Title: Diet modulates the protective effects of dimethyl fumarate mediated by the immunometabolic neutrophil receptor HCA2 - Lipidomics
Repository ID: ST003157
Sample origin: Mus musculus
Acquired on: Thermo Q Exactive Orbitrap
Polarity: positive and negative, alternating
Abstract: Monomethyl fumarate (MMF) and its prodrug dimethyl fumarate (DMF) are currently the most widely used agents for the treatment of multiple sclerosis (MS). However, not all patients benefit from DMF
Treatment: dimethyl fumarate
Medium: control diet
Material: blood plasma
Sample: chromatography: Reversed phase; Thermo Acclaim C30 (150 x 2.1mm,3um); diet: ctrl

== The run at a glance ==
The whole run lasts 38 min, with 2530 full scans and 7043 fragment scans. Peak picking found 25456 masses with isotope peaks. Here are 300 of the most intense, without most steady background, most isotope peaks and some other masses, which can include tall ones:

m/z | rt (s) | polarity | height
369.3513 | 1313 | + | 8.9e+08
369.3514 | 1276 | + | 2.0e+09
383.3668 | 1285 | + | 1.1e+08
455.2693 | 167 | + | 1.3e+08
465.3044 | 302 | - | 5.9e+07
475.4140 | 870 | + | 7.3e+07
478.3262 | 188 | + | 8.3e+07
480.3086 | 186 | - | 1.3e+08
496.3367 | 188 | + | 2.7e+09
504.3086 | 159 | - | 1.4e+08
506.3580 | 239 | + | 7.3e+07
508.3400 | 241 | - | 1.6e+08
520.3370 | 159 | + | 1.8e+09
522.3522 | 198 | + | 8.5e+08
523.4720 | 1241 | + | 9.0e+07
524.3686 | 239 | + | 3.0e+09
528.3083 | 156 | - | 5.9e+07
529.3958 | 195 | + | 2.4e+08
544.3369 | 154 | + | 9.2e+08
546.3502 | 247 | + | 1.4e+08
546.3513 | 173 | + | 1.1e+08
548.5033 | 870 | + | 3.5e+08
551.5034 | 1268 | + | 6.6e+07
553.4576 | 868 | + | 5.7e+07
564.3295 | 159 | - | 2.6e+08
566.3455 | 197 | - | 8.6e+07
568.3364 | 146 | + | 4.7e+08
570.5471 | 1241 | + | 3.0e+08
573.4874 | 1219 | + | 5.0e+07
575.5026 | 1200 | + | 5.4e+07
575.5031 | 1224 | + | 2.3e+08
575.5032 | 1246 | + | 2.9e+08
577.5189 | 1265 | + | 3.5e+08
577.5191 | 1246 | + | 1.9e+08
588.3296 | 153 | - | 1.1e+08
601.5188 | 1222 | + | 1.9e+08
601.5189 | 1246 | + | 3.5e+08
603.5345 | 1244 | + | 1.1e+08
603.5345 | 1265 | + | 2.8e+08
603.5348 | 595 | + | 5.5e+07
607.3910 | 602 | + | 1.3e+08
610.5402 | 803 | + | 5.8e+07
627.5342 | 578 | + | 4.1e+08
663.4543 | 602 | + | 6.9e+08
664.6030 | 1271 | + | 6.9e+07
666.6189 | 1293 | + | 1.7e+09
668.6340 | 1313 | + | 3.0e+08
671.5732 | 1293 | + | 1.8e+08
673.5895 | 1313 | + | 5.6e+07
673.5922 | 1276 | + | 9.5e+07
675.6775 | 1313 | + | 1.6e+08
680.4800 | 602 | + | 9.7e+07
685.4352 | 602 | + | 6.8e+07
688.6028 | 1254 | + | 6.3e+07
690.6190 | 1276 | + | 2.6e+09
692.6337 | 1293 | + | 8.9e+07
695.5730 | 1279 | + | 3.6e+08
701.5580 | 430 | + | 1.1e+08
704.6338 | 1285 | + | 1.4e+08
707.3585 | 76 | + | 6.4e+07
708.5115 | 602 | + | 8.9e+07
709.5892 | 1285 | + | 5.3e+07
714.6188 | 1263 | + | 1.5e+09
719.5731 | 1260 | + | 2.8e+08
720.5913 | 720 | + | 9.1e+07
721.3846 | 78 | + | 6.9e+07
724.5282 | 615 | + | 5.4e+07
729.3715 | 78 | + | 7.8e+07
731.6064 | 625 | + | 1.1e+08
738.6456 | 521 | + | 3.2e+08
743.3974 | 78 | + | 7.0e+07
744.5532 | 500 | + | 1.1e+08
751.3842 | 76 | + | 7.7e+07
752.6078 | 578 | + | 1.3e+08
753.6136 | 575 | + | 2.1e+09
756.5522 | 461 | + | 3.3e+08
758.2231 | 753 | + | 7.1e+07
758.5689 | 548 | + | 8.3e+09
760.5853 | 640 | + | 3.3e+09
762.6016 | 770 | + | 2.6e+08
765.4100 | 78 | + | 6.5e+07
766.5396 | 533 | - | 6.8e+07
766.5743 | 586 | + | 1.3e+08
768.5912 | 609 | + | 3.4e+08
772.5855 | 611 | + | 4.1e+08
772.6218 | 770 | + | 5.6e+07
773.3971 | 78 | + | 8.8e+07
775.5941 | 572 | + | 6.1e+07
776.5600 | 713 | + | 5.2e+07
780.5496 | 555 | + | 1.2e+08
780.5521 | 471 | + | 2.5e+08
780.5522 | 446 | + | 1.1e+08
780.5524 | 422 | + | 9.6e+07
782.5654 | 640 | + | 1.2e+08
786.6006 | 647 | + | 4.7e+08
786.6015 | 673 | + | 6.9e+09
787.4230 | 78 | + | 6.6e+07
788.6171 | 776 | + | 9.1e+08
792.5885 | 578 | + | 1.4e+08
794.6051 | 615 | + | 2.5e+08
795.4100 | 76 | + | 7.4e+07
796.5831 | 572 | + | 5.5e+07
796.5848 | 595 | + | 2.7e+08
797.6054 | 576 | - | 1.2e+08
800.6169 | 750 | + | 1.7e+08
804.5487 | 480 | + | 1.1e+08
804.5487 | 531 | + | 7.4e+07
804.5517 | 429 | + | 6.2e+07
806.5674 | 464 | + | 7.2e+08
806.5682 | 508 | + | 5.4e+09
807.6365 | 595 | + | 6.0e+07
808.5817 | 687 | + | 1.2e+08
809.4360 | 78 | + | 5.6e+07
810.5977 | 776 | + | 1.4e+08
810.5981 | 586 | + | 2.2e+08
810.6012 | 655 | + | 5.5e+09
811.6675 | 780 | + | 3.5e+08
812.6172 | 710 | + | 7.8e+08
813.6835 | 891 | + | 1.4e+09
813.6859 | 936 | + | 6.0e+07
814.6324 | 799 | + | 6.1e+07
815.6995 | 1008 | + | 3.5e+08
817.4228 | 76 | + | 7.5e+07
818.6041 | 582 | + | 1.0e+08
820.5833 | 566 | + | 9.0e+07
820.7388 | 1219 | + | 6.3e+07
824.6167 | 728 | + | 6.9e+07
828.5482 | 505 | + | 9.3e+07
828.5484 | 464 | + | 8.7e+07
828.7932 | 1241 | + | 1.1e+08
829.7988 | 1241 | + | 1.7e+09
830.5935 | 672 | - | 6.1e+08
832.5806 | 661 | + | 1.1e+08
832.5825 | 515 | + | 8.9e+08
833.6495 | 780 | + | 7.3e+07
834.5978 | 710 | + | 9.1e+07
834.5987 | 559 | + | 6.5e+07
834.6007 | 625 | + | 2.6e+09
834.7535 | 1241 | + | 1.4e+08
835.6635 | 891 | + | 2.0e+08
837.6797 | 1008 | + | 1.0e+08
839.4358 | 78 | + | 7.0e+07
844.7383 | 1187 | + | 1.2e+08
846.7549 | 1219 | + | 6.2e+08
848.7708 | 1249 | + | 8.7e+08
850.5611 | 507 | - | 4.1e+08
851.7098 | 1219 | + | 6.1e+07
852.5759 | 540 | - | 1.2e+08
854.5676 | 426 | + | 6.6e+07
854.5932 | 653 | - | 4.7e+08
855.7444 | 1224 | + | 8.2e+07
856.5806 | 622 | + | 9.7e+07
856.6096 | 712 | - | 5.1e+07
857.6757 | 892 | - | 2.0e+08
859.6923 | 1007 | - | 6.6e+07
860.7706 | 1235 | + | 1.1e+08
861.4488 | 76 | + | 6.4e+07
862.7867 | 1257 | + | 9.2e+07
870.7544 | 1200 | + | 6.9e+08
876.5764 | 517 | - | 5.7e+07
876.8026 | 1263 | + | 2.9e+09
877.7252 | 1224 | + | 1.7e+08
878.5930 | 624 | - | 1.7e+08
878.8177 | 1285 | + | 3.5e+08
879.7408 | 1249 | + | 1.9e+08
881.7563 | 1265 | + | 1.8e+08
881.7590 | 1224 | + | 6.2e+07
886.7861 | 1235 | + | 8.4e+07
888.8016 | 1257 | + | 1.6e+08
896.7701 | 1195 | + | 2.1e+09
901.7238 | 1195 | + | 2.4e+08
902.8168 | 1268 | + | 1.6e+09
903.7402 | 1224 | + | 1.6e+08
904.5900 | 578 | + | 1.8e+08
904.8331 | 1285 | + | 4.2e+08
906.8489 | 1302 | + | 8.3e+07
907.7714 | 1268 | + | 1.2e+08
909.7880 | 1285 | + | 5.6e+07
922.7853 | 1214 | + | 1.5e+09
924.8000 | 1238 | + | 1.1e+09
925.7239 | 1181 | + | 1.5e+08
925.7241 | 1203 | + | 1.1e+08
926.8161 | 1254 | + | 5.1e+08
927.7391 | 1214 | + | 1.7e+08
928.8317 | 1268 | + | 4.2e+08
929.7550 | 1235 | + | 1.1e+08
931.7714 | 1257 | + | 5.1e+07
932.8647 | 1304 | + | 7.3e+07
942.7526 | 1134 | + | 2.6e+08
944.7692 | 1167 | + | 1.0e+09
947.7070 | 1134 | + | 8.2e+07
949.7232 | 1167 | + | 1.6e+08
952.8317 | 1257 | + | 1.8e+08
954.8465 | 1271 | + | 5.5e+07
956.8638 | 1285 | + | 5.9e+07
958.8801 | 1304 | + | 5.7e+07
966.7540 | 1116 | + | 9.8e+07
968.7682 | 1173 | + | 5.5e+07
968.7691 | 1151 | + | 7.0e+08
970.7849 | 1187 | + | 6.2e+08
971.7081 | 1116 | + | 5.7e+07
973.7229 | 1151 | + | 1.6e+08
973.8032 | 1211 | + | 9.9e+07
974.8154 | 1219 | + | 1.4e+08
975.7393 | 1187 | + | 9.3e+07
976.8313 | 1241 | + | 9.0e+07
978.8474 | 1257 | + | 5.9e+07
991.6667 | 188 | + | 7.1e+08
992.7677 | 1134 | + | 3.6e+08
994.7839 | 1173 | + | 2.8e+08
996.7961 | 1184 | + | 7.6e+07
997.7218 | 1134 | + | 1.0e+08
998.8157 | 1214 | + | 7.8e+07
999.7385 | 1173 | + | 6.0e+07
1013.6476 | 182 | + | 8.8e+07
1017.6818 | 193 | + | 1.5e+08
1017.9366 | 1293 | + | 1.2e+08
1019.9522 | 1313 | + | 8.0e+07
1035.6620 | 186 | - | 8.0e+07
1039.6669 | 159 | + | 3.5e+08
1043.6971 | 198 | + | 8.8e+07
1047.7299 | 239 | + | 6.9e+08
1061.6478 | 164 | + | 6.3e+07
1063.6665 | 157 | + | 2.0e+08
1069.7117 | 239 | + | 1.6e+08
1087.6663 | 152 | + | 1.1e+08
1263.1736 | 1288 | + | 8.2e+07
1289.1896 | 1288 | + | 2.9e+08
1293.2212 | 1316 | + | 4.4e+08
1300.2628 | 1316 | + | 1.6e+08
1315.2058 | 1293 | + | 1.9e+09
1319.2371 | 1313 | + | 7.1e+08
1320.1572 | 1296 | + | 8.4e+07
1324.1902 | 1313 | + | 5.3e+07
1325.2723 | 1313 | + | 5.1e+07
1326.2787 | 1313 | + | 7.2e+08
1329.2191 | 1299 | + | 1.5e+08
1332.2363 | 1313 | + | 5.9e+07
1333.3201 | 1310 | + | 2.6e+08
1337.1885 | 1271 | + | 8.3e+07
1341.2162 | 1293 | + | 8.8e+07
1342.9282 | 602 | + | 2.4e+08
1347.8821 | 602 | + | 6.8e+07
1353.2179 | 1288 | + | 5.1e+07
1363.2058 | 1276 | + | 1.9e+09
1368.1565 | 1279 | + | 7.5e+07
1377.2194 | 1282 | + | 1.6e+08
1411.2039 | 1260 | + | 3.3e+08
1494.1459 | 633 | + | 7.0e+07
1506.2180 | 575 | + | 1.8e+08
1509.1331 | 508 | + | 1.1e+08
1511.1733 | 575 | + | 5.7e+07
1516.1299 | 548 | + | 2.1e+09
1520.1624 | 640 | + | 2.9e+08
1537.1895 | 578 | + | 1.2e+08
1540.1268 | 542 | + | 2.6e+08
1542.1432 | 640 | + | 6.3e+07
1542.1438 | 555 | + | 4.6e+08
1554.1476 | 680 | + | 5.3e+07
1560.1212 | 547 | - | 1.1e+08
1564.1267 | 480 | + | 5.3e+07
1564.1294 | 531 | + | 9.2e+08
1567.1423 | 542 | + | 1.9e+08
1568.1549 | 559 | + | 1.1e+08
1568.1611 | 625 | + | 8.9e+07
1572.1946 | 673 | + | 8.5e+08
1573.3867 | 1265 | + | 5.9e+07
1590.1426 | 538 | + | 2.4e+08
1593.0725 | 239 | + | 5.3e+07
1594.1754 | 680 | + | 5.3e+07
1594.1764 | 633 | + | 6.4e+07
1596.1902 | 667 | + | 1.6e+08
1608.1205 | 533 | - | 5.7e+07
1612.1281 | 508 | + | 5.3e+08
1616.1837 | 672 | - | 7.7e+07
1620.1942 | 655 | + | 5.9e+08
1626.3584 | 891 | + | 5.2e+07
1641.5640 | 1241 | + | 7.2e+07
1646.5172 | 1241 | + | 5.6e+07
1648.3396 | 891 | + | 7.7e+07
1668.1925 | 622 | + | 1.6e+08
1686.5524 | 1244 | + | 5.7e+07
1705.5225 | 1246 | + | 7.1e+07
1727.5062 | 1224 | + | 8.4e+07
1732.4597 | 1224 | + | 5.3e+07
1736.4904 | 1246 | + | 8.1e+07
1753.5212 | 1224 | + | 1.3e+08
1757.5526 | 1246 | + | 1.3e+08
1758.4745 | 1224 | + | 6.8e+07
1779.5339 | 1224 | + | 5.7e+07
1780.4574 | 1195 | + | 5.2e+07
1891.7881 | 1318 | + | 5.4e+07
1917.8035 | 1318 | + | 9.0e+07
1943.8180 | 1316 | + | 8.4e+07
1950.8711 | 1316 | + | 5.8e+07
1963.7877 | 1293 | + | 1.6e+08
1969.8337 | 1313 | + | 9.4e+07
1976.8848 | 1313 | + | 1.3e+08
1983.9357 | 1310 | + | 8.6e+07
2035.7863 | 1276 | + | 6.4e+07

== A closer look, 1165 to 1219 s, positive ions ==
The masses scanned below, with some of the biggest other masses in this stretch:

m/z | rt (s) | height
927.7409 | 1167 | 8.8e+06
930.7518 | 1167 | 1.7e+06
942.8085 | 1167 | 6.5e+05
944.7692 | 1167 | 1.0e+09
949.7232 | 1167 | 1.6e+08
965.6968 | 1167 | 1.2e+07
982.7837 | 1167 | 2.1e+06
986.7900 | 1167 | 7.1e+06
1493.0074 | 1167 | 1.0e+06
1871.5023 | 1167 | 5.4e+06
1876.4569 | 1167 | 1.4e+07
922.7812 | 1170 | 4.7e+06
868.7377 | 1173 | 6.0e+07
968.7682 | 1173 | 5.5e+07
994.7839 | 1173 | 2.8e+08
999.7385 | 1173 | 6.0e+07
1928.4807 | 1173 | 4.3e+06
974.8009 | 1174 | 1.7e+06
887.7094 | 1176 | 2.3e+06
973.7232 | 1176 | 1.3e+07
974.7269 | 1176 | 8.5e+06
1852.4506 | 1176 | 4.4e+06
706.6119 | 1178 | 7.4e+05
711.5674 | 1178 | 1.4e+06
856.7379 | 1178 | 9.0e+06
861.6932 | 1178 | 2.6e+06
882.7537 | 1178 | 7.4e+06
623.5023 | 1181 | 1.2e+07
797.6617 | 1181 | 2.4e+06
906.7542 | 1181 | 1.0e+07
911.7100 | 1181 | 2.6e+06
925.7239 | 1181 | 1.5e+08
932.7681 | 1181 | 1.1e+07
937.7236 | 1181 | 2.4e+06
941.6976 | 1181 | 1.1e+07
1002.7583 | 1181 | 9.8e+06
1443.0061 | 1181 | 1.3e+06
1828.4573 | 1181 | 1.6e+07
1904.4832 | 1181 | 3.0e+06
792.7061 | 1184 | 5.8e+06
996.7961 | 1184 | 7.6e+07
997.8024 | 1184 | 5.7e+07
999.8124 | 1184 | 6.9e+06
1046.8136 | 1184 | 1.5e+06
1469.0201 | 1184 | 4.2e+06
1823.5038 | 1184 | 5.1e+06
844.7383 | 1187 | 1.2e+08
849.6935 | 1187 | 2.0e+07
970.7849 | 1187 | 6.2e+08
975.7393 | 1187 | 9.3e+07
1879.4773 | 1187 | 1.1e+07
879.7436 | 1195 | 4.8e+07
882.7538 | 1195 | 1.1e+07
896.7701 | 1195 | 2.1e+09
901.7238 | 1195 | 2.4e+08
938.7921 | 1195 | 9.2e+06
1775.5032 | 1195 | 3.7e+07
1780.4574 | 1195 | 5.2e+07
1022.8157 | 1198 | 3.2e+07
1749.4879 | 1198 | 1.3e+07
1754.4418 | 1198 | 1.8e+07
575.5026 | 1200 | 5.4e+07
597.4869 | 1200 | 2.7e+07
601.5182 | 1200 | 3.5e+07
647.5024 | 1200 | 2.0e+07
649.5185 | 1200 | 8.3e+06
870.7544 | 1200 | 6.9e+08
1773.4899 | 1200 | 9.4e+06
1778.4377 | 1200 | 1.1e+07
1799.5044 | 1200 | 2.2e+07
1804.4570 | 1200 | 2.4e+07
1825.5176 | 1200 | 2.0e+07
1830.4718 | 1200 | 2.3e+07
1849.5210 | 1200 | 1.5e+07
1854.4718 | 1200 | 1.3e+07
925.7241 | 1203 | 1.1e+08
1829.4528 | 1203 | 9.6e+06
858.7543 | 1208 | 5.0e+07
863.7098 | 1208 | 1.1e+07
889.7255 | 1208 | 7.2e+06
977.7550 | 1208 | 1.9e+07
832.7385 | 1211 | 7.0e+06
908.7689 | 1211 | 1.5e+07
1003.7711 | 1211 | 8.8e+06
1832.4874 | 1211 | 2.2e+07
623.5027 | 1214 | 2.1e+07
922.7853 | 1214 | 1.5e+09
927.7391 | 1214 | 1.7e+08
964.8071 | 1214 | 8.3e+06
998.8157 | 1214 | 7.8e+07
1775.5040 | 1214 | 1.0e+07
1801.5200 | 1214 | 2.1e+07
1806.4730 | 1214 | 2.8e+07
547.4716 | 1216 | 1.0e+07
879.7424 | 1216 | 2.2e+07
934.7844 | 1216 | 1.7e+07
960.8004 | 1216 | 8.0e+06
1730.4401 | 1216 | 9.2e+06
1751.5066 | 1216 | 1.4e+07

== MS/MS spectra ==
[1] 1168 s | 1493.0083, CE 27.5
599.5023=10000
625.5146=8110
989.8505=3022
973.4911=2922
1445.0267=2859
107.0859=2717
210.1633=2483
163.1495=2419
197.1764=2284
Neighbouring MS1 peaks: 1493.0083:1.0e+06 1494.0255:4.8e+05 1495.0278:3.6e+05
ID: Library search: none. Formula: undetermined. Fragments with one fitting formula: 163.1495 C12H19+, 107.0859 C8H11+.

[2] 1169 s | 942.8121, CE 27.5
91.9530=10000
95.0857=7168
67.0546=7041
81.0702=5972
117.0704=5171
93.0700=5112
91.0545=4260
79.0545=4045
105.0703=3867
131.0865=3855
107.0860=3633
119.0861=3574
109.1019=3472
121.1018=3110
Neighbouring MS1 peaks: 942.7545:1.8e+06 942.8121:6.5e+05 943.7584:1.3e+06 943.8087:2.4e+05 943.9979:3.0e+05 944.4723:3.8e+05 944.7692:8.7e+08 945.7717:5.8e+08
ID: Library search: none. Formula: undetermined. Fragments with one fitting formula: 131.0865 C10H11+, 121.1018 C9H13+, 119.0861 C9H11+, 117.0704 C9H9+, 109.1019 C8H13+, 107.0860 C8H11+, 105.0703 C8H9+, 95.0857 C7H11+, 93.0700 C7H9+, 91.0545 C7H7+, 81.0702 C6H9+, 79.0545 C6H7+, 67.0546 C5H7+. The spectrum may be mixed.

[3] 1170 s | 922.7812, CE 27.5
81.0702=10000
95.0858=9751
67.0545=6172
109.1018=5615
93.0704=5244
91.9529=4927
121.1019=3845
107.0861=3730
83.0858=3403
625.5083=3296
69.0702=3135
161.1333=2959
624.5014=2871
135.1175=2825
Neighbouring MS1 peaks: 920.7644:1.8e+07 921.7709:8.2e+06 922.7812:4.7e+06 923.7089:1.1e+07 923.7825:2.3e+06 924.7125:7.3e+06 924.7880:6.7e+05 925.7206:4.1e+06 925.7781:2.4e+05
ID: Tentative composition C59H104NO6+. Estimated probability 0.75.
Peak formulas, by exact mass:
- 67.0545 C5H7+
- 69.0702 C5H9+
- 81.0702 C6H9+
- 83.0858 C6H11+
- 93.0704 C7H9+
- 95.0858 C7H11+
- 107.0861 C8H11+
- 109.1018 C8H13+
- 121.1019 C9H13+
- 135.1175 C10H15+
- 161.1333 C12H17+
- 624.5014 C40H66NO4+
- 625.5083 C40H67NO4+•

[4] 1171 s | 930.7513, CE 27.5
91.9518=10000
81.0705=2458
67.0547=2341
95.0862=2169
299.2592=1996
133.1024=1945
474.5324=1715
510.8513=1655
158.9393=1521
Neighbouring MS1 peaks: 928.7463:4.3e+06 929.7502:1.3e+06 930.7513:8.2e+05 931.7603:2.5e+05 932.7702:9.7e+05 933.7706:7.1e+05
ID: Tentative composition C60H100NO6+. Much of the strong signal is not assigned to this ion.

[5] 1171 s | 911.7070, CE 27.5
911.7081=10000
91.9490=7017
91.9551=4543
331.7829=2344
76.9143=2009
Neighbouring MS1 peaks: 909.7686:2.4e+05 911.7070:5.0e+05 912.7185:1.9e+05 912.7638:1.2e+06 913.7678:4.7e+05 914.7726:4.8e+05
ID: Tentative composition C58H96NaO6+. Another ion of the same compound would help confirm this. Much of the strong signal is not assigned to this ion.

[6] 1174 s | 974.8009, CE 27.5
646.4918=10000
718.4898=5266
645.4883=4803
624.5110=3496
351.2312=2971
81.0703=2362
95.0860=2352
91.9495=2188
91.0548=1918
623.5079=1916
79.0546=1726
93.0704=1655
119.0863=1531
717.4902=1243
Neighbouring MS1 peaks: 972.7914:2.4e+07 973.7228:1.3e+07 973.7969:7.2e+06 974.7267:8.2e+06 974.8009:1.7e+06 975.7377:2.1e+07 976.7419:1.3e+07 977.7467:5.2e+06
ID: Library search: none. Formula: undetermined. Fragments with one fitting formula: 119.0863 C9H11+, 95.0860 C7H11+, 93.0704 C7H9+, 91.0548 C7H7+, 81.0703 C6H9+, 79.0546 C6H7+. The spectrum may be mixed.

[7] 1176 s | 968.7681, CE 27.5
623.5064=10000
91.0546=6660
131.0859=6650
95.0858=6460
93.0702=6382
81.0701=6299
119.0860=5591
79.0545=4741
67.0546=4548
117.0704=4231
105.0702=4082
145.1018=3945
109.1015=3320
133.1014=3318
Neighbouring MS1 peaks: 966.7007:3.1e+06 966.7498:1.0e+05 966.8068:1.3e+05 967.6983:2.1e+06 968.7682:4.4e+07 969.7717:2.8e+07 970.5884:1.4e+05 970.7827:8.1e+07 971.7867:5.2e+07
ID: triacylglycerol; TG 60:12; C63H98O6; [M+NH4]+.
Peak formulas, by exact mass:
- 67.0546 C5H7+
- 79.0545 C6H7+
- 81.0701 C6H9+
- 91.0546 C7H7+
- 93.0702 C7H9+
- 95.0858 C7H11+
- 105.0702 C8H9+
- 109.1015 C8H13+
- 117.0704 C9H9+
- 119.0860 C9H11+
- 131.0859 C10H11+
- 133.1014 C10H13+
- 145.1018 C11H13+
- 623.5064 C41H67O4+

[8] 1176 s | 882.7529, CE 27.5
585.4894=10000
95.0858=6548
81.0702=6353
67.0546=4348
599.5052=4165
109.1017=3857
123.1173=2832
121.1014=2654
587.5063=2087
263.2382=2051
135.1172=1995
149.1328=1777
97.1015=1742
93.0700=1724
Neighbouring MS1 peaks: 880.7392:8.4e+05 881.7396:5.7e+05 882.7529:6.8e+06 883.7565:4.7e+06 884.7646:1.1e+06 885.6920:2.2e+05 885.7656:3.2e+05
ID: [M+NH4]+ of TG 53:6, C56H96O6 (rule-based lipid annotation).
Peak formulas, by exact mass:
- 67.0546 C5H7+
- 81.0702 C6H9+
- 93.0700 C7H9+
- 95.0858 C7H11+
- 97.1015 C7H13+
- 109.1017 C8H13+
- 121.1014 C9H13+
- 123.1173 C9H15+
- 135.1172 C10H15+
- 149.1328 C11H17+
- 263.2382 C18H31O+
- 585.4894 C38H65O4+
- 587.5063 C38H67O4+
- 599.5052 C39H67O4+

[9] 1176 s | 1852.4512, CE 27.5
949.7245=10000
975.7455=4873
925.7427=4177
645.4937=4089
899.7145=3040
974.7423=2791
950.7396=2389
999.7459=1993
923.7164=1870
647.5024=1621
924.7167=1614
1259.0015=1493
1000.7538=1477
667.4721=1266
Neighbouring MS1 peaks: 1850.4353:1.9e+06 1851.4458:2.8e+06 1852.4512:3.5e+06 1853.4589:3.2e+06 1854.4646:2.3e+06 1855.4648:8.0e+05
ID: Tentative composition C120H196NaO12+. Another ion of the same compound would help confirm this. Much of the strong signal is not assigned to this ion.

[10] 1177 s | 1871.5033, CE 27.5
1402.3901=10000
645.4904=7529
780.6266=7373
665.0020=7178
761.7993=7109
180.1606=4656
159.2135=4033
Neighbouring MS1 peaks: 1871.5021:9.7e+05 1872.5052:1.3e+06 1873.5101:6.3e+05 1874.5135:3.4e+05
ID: The ion is C122H200NO12+. Another ion of the same compound would help confirm this. Much of the strong signal is not assigned to this ion.

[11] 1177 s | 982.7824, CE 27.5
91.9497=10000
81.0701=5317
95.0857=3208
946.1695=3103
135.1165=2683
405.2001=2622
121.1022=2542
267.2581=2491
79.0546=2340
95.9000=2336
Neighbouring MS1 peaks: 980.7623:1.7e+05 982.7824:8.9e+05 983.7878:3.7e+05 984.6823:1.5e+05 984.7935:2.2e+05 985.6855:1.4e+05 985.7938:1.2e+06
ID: The ion is C64H104NO6+. This scan alone may not settle the call. Estimated probability 0.98.
Peak formulas, by exact mass:
- 79.0546 C6H7+
- 81.0701 C6H9+
- 95.0857 C7H11+
- 121.1022 C9H13+
- 135.1165 C10H15+

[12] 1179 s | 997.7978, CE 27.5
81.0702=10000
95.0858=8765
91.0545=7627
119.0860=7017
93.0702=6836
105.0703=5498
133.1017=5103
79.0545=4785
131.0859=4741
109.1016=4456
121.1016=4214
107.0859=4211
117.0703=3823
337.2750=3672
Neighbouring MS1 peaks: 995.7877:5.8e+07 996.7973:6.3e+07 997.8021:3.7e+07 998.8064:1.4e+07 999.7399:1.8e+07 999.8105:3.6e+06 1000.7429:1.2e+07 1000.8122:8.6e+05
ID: Tentative composition C65H106NO6+.

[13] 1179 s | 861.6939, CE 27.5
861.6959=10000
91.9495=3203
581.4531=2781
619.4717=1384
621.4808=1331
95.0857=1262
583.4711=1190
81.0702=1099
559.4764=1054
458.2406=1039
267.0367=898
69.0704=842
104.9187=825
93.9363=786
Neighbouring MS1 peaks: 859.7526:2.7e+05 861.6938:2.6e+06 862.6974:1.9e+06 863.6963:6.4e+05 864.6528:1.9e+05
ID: The ion is C54H94NaO6+. Estimated probability 0.95. Likely class: Glycerolipids. This scan alone may not settle the call.
Peak formulas, by exact mass:
- 69.0704 C5H9+
- 81.0702 C6H9+
- 95.0857 C7H11+
- 559.4764 C36H63O4+
- 581.4531 C36H62NaO4+
- 619.4717 C39H64NaO4+
- 861.6959 precursor

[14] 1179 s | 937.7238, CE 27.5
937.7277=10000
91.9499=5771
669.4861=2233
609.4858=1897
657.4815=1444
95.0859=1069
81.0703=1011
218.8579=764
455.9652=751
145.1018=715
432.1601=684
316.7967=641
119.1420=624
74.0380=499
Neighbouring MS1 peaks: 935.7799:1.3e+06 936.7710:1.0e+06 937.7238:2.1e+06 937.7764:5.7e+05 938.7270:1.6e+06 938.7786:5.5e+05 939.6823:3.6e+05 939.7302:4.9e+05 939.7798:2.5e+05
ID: Tentative composition C60H98NaO6+. Another ion of the same compound would help confirm this.

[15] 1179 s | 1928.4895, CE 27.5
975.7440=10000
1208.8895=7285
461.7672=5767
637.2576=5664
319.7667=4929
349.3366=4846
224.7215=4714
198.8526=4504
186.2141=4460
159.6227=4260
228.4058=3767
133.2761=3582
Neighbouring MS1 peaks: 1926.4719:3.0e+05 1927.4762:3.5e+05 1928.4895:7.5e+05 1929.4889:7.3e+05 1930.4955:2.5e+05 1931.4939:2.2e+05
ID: The ion is C126H200NaO12+. Another ion of the same compound would help confirm this. Much of the strong signal is not assigned to this ion.

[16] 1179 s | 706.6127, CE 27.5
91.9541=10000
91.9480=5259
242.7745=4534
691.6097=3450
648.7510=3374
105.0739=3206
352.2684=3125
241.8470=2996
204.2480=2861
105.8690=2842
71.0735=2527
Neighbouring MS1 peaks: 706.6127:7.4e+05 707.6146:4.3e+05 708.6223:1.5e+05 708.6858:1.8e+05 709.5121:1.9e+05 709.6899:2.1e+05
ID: Tentative composition C47H80NO3+. Another ion of the same compound would help confirm this. Much of the strong signal is not assigned to this ion.

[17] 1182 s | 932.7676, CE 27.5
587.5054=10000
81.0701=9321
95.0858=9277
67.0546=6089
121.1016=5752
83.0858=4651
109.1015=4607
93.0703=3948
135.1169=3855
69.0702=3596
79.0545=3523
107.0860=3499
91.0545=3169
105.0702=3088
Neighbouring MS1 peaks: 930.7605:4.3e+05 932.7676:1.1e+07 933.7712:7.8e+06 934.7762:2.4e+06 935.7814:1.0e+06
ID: Lipid: TG 57:9 (C60H98O6, [M+NH4]+). Only the total of carbons and double bonds is known.
Peak formulas, by exact mass:
- 67.0546 C5H7+
- 69.0702 C5H9+
- 79.0545 C6H7+
- 81.0701 C6H9+
- 83.0858 C6H11+
- 91.0545 C7H7+
- 93.0703 C7H9+
- 95.0858 C7H11+
- 105.0702 C8H9+
- 107.0860 C8H11+
- 109.1015 C8H13+
- 121.1016 C9H13+
- 135.1169 C10H15+
- 587.5054 C38H67O4+

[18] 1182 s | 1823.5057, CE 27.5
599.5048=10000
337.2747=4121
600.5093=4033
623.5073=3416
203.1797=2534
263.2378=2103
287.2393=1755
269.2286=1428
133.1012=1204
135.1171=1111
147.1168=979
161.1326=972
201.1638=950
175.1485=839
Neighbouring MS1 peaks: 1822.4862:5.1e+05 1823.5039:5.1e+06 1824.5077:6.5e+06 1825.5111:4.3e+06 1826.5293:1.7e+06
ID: Tentative composition C118H200NO12+. Another ion of the same compound would help confirm this. Much of the strong signal is not assigned to this ion.

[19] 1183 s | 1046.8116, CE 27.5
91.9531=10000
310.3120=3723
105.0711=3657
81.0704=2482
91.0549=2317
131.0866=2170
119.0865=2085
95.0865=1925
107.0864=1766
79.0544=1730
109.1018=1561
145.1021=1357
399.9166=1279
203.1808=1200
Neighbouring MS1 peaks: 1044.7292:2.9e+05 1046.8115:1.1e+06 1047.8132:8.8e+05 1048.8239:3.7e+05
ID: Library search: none. Formula: undetermined. Fragments with one fitting formula: 145.1021 C11H13+, 131.0866 C10H11+, 119.0865 C9H11+, 109.1018 C8H13+, 107.0864 C8H11+, 105.0711 C8H9+, 95.0865 C7H11+, 91.0549 C7H7+, 81.0704 C6H9+, 79.0544 C6H7+.

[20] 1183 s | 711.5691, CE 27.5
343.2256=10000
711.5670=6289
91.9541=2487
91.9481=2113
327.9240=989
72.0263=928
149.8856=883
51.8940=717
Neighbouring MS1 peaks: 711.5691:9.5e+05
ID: Likely the lipid CE 20:4;O (C47H76O3, [M+Na]+). Estimated probability 0.78.

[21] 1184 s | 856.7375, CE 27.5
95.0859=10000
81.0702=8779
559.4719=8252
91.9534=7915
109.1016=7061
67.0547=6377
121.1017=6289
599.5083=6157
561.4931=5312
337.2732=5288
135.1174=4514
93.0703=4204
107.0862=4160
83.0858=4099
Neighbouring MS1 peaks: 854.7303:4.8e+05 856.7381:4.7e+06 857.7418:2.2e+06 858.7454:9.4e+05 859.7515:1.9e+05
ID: triacylglycerol; TG 51:5; C54H94O6; [M+NH4]+.
Peak formulas, by exact mass:
- 67.0547 C5H7+
- 81.0702 C6H9+
- 83.0858 C6H11+
- 93.0703 C7H9+
- 95.0859 C7H11+
- 107.0862 C8H11+
- 109.1016 C8H13+
- 121.1017 C9H13+
- 135.1174 C10H15+
- 337.2732 C21H37O3+
- 559.4719 C36H63O4+
- 561.4931 C36H65O4+
- 599.5083 C39H67O4+

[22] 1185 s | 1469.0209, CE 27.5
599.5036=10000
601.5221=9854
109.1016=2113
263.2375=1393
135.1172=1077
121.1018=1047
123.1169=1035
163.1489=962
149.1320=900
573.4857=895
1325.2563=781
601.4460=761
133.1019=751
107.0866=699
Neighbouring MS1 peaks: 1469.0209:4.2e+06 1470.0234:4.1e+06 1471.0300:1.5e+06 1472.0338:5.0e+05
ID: The ion is C81H148NO17P2+. Much of the strong signal is not assigned to this ion.

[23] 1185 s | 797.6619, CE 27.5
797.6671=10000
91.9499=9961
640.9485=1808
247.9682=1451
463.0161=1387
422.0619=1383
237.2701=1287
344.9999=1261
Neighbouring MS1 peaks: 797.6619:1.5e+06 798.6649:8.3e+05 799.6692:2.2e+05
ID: The ion is C49H90NaO6+. This scan alone may not settle the call. Much of the strong signal is not assigned to this ion.

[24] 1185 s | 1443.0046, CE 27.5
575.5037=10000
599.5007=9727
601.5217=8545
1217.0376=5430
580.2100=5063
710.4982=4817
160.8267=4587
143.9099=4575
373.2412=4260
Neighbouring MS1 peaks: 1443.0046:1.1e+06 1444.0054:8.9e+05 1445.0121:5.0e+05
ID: Tentative composition C79H146NO17P2+. Much of the strong signal is not assigned to this ion.

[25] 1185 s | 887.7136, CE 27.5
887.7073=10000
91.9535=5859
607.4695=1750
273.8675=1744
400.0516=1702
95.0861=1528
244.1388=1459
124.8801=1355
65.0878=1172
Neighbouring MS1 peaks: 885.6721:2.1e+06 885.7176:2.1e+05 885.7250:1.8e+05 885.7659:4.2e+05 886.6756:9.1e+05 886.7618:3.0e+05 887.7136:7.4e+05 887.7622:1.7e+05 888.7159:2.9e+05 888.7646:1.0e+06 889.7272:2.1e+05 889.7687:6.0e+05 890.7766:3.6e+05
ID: Appears at about the same time as scan 8, and together they fit one molecule, C56H96O6, as [M+NH4]+ there and [M+Na]+ here. That would make the ion C56H96NaO6+.

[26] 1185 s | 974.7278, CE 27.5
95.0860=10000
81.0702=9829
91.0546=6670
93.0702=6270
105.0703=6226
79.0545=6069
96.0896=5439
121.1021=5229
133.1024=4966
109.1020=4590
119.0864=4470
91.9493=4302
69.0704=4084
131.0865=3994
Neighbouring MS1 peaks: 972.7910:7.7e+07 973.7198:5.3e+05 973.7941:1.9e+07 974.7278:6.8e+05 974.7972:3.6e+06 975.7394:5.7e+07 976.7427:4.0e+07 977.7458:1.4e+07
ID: Tentative composition C63H98NaO6+. The spectrum may be mixed.

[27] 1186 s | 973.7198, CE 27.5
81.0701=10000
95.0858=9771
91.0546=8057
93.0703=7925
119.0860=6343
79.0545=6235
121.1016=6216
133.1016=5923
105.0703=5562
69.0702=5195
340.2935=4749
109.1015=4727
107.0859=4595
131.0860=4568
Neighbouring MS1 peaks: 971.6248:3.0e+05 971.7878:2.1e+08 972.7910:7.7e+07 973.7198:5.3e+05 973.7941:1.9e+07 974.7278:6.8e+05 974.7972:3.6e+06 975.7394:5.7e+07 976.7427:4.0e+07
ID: Appears at about the same time as scan 7, and the two masses fit one molecule, C63H98O6, as [M+NH4]+ there and [M+Na]+ here. So this ion is probably C63H98NaO6+.
Peak formulas, by exact mass:
- 69.0702 C5H9+
- 79.0545 C6H7+
- 81.0701 C6H9+
- 91.0546 C7H7+
- 93.0703 C7H9+
- 95.0858 C7H11+
- 105.0703 C8H9+
- 107.0859 C8H11+
- 109.1015 C8H13+
- 119.0860 C9H11+
- 121.1016 C9H13+
- 131.0860 C10H11+
- 133.1016 C10H13+

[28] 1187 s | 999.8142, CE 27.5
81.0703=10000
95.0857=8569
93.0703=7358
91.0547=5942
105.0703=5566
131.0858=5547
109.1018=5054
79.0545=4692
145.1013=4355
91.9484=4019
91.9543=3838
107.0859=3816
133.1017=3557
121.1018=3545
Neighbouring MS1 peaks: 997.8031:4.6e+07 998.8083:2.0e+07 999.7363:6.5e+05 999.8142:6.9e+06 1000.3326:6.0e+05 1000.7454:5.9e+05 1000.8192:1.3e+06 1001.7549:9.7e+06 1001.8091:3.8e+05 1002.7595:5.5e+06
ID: Tentative composition C64H107N2O6+. Another ion of the same compound would help confirm this. Estimated probability 0.53.
Peak formulas, by exact mass:
- 79.0545 C6H7+
- 81.0703 C6H9+
- 91.0547 C7H7+
- 93.0703 C7H9+
- 95.0857 C7H11+
- 105.0703 C8H9+
- 107.0859 C8H11+
- 109.1018 C8H13+
- 121.1018 C9H13+
- 131.0858 C10H11+
- 133.1017 C10H13+
- 145.1013 C11H13+

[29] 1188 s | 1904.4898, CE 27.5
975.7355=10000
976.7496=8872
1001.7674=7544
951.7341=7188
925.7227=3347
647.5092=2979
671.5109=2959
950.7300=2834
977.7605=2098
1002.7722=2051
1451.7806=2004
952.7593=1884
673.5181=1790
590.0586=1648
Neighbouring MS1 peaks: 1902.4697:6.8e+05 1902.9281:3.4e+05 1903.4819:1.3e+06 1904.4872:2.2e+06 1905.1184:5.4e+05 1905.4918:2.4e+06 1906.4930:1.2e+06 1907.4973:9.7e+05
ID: Tentative composition C124H200NaO12+. Another ion of the same compound would help confirm this. Much of the strong signal is not assigned to this ion.

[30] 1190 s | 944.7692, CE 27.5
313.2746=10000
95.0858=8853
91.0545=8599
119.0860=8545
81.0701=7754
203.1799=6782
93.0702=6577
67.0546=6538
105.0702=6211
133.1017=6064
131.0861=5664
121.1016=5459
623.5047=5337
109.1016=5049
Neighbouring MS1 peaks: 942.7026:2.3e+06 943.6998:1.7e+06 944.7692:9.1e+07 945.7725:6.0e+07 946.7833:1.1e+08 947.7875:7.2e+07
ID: Lipid: TG 58:10 (C61H98O6, [M+NH4]+). Sum composition; the individual chains are not resolved.
Peak formulas, by exact mass:
- 67.0546 C5H7+
- 81.0701 C6H9+
- 91.0545 C7H7+
- 93.0702 C7H9+
- 95.0858 C7H11+
- 105.0702 C8H9+
- 109.1016 C8H13+
- 119.0860 C9H11+
- 121.1016 C9H13+
- 131.0861 C10H11+
- 133.1017 C10H13+
- 203.1799 C15H23+
- 313.2746 C19H37O3+
- 623.5047 C41H67O4+

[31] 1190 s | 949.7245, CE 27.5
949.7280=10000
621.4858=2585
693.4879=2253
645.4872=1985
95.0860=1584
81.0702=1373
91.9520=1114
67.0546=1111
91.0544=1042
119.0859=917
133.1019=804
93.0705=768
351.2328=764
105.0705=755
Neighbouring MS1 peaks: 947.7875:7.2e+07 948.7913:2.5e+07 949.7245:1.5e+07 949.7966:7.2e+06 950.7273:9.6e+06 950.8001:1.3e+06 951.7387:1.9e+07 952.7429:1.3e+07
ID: Appears at about the same time as scan 30, and the two masses fit one molecule, C61H98O6, as [M+NH4]+ there and [M+Na]+ here. The ion is then C61H98NaO6+.
Peak formulas, by exact mass:
- 67.0546 C5H7+
- 81.0702 C6H9+
- 91.0544 C7H7+
- 93.0705 C7H9+
- 95.0860 C7H11+
- 105.0705 C8H9+
- 119.0859 C9H11+
- 133.1019 C10H13+
- 693.4879 C45H66NaO4+
- 949.7280 precursor

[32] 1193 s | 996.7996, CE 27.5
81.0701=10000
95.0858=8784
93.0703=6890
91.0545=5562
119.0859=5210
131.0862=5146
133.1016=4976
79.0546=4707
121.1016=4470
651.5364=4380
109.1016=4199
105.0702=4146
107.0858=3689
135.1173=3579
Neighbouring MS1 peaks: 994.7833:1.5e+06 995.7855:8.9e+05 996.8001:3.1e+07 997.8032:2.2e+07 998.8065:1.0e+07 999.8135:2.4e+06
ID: Level 3: TG 62:12 | C65H102O6 | [M+NH4]+.
Peak formulas, by exact mass:
- 79.0546 C6H7+
- 81.0701 C6H9+
- 91.0545 C7H7+
- 93.0703 C7H9+
- 95.0858 C7H11+
- 105.0702 C8H9+
- 107.0858 C8H11+
- 109.1016 C8H13+
- 119.0859 C9H11+
- 121.1016 C9H13+
- 131.0862 C10H11+
- 133.1016 C10H13+
- 135.1173 C10H15+
- 651.5364 C43H71O4+

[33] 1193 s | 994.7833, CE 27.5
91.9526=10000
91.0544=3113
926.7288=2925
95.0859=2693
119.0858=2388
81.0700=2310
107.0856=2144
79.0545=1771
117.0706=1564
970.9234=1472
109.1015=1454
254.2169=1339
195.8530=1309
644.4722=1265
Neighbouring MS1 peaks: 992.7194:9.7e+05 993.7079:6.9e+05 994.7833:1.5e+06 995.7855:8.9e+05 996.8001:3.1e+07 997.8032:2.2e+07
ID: Tentative composition C65H104NO6+. Estimated probability 0.71.
Peak formulas, by exact mass:
- 79.0545 C6H7+
- 81.0700 C6H9+
- 91.0544 C7H7+
- 95.0859 C7H11+
- 107.0856 C8H11+
- 109.1015 C8H13+
- 117.0706 C9H9+
- 119.0858 C9H11+
- 644.4722 C42H62NO4+
- 926.7288 C60H96NO6+ (loss of C5H8)

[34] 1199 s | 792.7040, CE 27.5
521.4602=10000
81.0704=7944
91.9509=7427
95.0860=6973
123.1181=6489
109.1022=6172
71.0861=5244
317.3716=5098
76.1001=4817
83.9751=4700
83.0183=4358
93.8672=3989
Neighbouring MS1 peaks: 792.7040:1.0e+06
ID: Tentative composition C49H94NO6+.
Peak formulas, by exact mass:
- 71.0861 C5H11+
- 81.0704 C6H9+
- 95.0860 C7H11+
- 109.1022 C8H13+
- 123.1181 C9H15+
- 521.4602 C33H61O4+

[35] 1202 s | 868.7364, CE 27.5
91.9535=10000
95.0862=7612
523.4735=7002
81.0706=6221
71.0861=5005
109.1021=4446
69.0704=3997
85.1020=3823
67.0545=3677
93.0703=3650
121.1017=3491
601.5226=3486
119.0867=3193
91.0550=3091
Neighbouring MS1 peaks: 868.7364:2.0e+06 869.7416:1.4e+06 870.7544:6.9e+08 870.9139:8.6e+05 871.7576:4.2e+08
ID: Tentative composition C55H98NO6+. Estimated probability 0.78.
Peak formulas, by exact mass:
- 67.0545 C5H7+
- 69.0704 C5H9+
- 71.0861 C5H11+
- 81.0706 C6H9+
- 85.1020 C6H13+
- 91.0550 C7H7+
- 93.0703 C7H9+
- 95.0862 C7H11+
- 109.1021 C8H13+
- 119.0867 C9H11+
- 121.1017 C9H13+
- 523.4735 C33H63O4+
- 601.5226 C39H69O4+

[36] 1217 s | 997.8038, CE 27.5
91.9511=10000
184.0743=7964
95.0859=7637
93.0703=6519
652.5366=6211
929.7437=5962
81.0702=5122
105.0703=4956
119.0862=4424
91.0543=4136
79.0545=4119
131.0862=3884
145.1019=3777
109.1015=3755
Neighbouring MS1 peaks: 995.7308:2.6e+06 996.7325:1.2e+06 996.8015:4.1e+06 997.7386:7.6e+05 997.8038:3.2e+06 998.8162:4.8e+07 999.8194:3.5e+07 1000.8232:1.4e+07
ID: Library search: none. Formula: undetermined. Losses from the precursor: C5H8 to 929.7437. Fragments with one fitting formula: 145.1019 C11H13+, 131.0862 C10H11+, 119.0862 C9H11+, 109.1015 C8H13+, 105.0703 C8H9+, 95.0859 C7H11+, 93.0703 C7H9+, 91.0543 C7H7+, 81.0702 C6H9+, 79.0545 C6H7+.

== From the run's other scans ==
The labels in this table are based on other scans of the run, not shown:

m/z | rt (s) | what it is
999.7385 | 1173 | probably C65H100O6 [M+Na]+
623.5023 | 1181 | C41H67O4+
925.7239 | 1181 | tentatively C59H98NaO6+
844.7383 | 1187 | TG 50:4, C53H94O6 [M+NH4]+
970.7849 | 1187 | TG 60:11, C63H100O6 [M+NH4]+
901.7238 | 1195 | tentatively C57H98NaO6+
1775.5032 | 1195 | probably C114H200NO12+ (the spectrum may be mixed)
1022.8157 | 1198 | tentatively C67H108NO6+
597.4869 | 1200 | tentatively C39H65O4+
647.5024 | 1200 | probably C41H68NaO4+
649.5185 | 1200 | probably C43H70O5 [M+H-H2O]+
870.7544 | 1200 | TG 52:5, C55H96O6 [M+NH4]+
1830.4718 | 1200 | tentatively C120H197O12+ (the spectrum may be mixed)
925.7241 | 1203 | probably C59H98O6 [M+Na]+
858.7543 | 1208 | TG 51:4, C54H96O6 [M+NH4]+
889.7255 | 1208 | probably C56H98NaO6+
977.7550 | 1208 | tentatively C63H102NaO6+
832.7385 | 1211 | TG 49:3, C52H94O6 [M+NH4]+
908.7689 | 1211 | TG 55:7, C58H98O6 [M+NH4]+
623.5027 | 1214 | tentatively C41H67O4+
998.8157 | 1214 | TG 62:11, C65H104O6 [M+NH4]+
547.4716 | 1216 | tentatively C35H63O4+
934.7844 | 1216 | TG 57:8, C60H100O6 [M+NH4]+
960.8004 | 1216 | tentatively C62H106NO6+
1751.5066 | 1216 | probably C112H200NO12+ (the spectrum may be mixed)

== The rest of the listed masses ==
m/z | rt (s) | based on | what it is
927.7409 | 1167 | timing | probably [M+H]+ of the molecule that gives 944.7692 (TG 58:10)
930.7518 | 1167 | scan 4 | tentatively C60H100NO6+ (the spectrum may be mixed)
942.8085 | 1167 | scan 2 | unknown
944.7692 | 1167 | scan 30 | TG 58:10, C61H98O6 [M+NH4]+
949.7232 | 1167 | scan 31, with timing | probably [M+Na]+ of the molecule that gives 944.7692 (TG 58:10)
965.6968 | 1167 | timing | probably [M+K]+ of the molecule that gives 944.7692 (TG 58:10)
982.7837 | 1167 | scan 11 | probably C64H104NO6+
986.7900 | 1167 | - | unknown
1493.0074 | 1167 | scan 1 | unknown
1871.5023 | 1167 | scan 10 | probably C122H200NO12+ (the spectrum may be mixed)
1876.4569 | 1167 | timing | probably [2M+Na]+ of the molecule that gives 944.7692 (TG 58:10)
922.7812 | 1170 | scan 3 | tentatively C59H104NO6+
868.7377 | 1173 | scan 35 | tentatively C55H98NO6+
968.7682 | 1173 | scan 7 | TG 60:12, C63H98O6 [M+NH4]+
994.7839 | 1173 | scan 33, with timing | probably [M+NH4]+ of the molecule that gives 999.7385 (C65H100O6)
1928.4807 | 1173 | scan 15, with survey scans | probably an isotope peak of 1926.4709, and not the ion that its scan alone suggests
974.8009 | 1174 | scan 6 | unknown
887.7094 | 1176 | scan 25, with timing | probably [M+Na]+ of the molecule that gives 882.7537 (TG 53:6)
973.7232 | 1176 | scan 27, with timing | probably [M+Na]+ of the molecule that gives 968.7682 (TG 60:12)
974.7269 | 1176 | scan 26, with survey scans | probably an isotope peak of 973.7232
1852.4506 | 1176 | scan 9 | tentatively C120H196NaO12+ (the spectrum may be mixed)
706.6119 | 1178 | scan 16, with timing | probably [M+NH4]+ of the molecule that gives 711.5674 (likely CE 20:4;O)
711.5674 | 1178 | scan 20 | likely CE 20:4;O, C47H76O3 [M+Na]+
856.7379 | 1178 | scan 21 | TG 51:5, C54H94O6 [M+NH4]+
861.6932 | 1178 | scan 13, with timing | probably [M+Na]+ of the molecule that gives 856.7379 (TG 51:5)
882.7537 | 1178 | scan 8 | TG 53:6, C56H96O6 [M+NH4]+
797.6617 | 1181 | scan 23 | probably C49H90NaO6+ (the spectrum may be mixed)
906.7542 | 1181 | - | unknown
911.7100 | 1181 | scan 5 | tentatively C58H96NaO6+ (the spectrum may be mixed)
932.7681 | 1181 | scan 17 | TG 57:9, C60H98O6 [M+NH4]+
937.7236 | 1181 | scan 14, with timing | probably [M+Na]+ of the molecule that gives 932.7681 (TG 57:9)
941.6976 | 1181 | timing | probably [M+K]+ of the molecule that gives 925.7239 (tentatively C59H98O6)
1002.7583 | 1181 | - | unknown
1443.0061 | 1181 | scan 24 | tentatively C79H146NO17P2+ (the spectrum may be mixed)
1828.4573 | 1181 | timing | probably [2M+Na]+ of the molecule that gives 925.7239 (tentatively C59H98O6)
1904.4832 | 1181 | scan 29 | tentatively C124H200NaO12+ (the spectrum may be mixed)
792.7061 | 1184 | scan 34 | tentatively C49H94NO6+
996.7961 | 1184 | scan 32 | TG 62:12, C65H102O6 [M+NH4]+
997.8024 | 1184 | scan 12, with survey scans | probably an isotope peak of 996.7961
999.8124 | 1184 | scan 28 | tentatively C64H107N2O6+
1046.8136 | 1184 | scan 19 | unknown
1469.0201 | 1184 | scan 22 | probably C81H148NO17P2+ (the spectrum may be mixed)
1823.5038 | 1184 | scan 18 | tentatively C118H200NO12+ (the spectrum may be mixed)
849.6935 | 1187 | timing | probably [M+Na]+ of the molecule that gives 844.7383 (TG 50:4)
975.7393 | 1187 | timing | probably [M+Na]+ of the molecule that gives 970.7849 (TG 60:11)
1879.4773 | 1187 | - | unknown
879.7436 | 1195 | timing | probably [M+H]+ of the molecule that gives 901.7238 (tentatively C57H98O6)
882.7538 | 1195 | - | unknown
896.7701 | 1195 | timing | probably [M+NH4]+ of the molecule that gives 901.7238 (tentatively C57H98O6)
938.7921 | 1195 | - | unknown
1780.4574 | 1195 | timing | probably [2M+Na]+ of the molecule that gives 901.7238 (tentatively C57H98O6)
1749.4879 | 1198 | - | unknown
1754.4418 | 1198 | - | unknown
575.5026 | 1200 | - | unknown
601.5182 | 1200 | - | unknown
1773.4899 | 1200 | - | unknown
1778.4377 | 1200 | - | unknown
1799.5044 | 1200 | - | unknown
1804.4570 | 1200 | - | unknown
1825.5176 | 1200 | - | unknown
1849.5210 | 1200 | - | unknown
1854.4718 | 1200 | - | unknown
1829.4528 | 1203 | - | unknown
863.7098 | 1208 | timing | probably [M+Na]+ of the molecule that gives 858.7543 (TG 51:4)
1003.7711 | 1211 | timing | probably [M+Na]+ of the molecule that gives 998.8157 (TG 62:11)
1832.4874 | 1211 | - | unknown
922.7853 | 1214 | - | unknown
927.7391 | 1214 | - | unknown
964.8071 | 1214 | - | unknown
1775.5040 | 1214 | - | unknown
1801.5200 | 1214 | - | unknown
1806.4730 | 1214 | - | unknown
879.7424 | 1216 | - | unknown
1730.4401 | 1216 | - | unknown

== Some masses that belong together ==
- At 1167 s, 5 masses probably come from one molecule, TG 58:10 (C61H98O6): 944.7692 [M+NH4]+, 927.7409 [M+H]+, 949.7232 [M+Na]+, 965.6968 [M+K]+ and 1876.4569 [2M+Na]+.
- At 1173 s, 2 masses probably come from one molecule, TG 60:12 (C63H98O6): 968.7682 [M+NH4]+ and 973.7232 [M+Na]+.
- At 1173 s, 2 masses probably come from one molecule, C65H100O6: 999.7385 [M+Na]+ and 994.7839 [M+NH4]+.
- At 1178 s, 2 masses probably come from one molecule, TG 51:5 (C54H94O6): 856.7379 [M+NH4]+ and 861.6932 [M+Na]+.
- At 1178 s, 2 masses probably come from one molecule, TG 53:6 (C56H96O6): 882.7537 [M+NH4]+ and 887.7094 [M+Na]+.
- At 1178 s, 2 masses probably come from one molecule, likely CE 20:4;O (C47H76O3): 711.5674 [M+Na]+ and 706.6119 [M+NH4]+.
- At 1181 s, 2 masses probably come from one molecule, TG 57:9 (C60H98O6): 932.7681 [M+NH4]+ and 937.7236 [M+Na]+.
- At 1181 s, 3 masses probably come from one molecule, C59H98O6: 925.7239 [M+Na]+, 941.6976 [M+K]+ and 1828.4573 [2M+Na]+.
- At 1187 s, 2 masses probably come from one molecule, TG 60:11 (C63H100O6): 970.7849 [M+NH4]+ and 975.7393 [M+Na]+.
- At 1187 s, 2 masses probably come from one molecule, TG 50:4 (C53H94O6): 844.7383 [M+NH4]+ and 849.6935 [M+Na]+.
- At 1195 s, 4 masses probably come from one molecule, C57H98O6: 901.7238 [M+Na]+, 879.7436 [M+H]+, 896.7701 [M+NH4]+ and 1780.4574 [2M+Na]+.
- At 1208 s, 2 masses probably come from one molecule, TG 51:4 (C54H96O6): 858.7543 [M+NH4]+ and 863.7098 [M+Na]+.
- At 1214 s, 2 masses probably come from one molecule, TG 62:11 (C65H104O6): 998.8157 [M+NH4]+ and 1003.7711 [M+Na]+.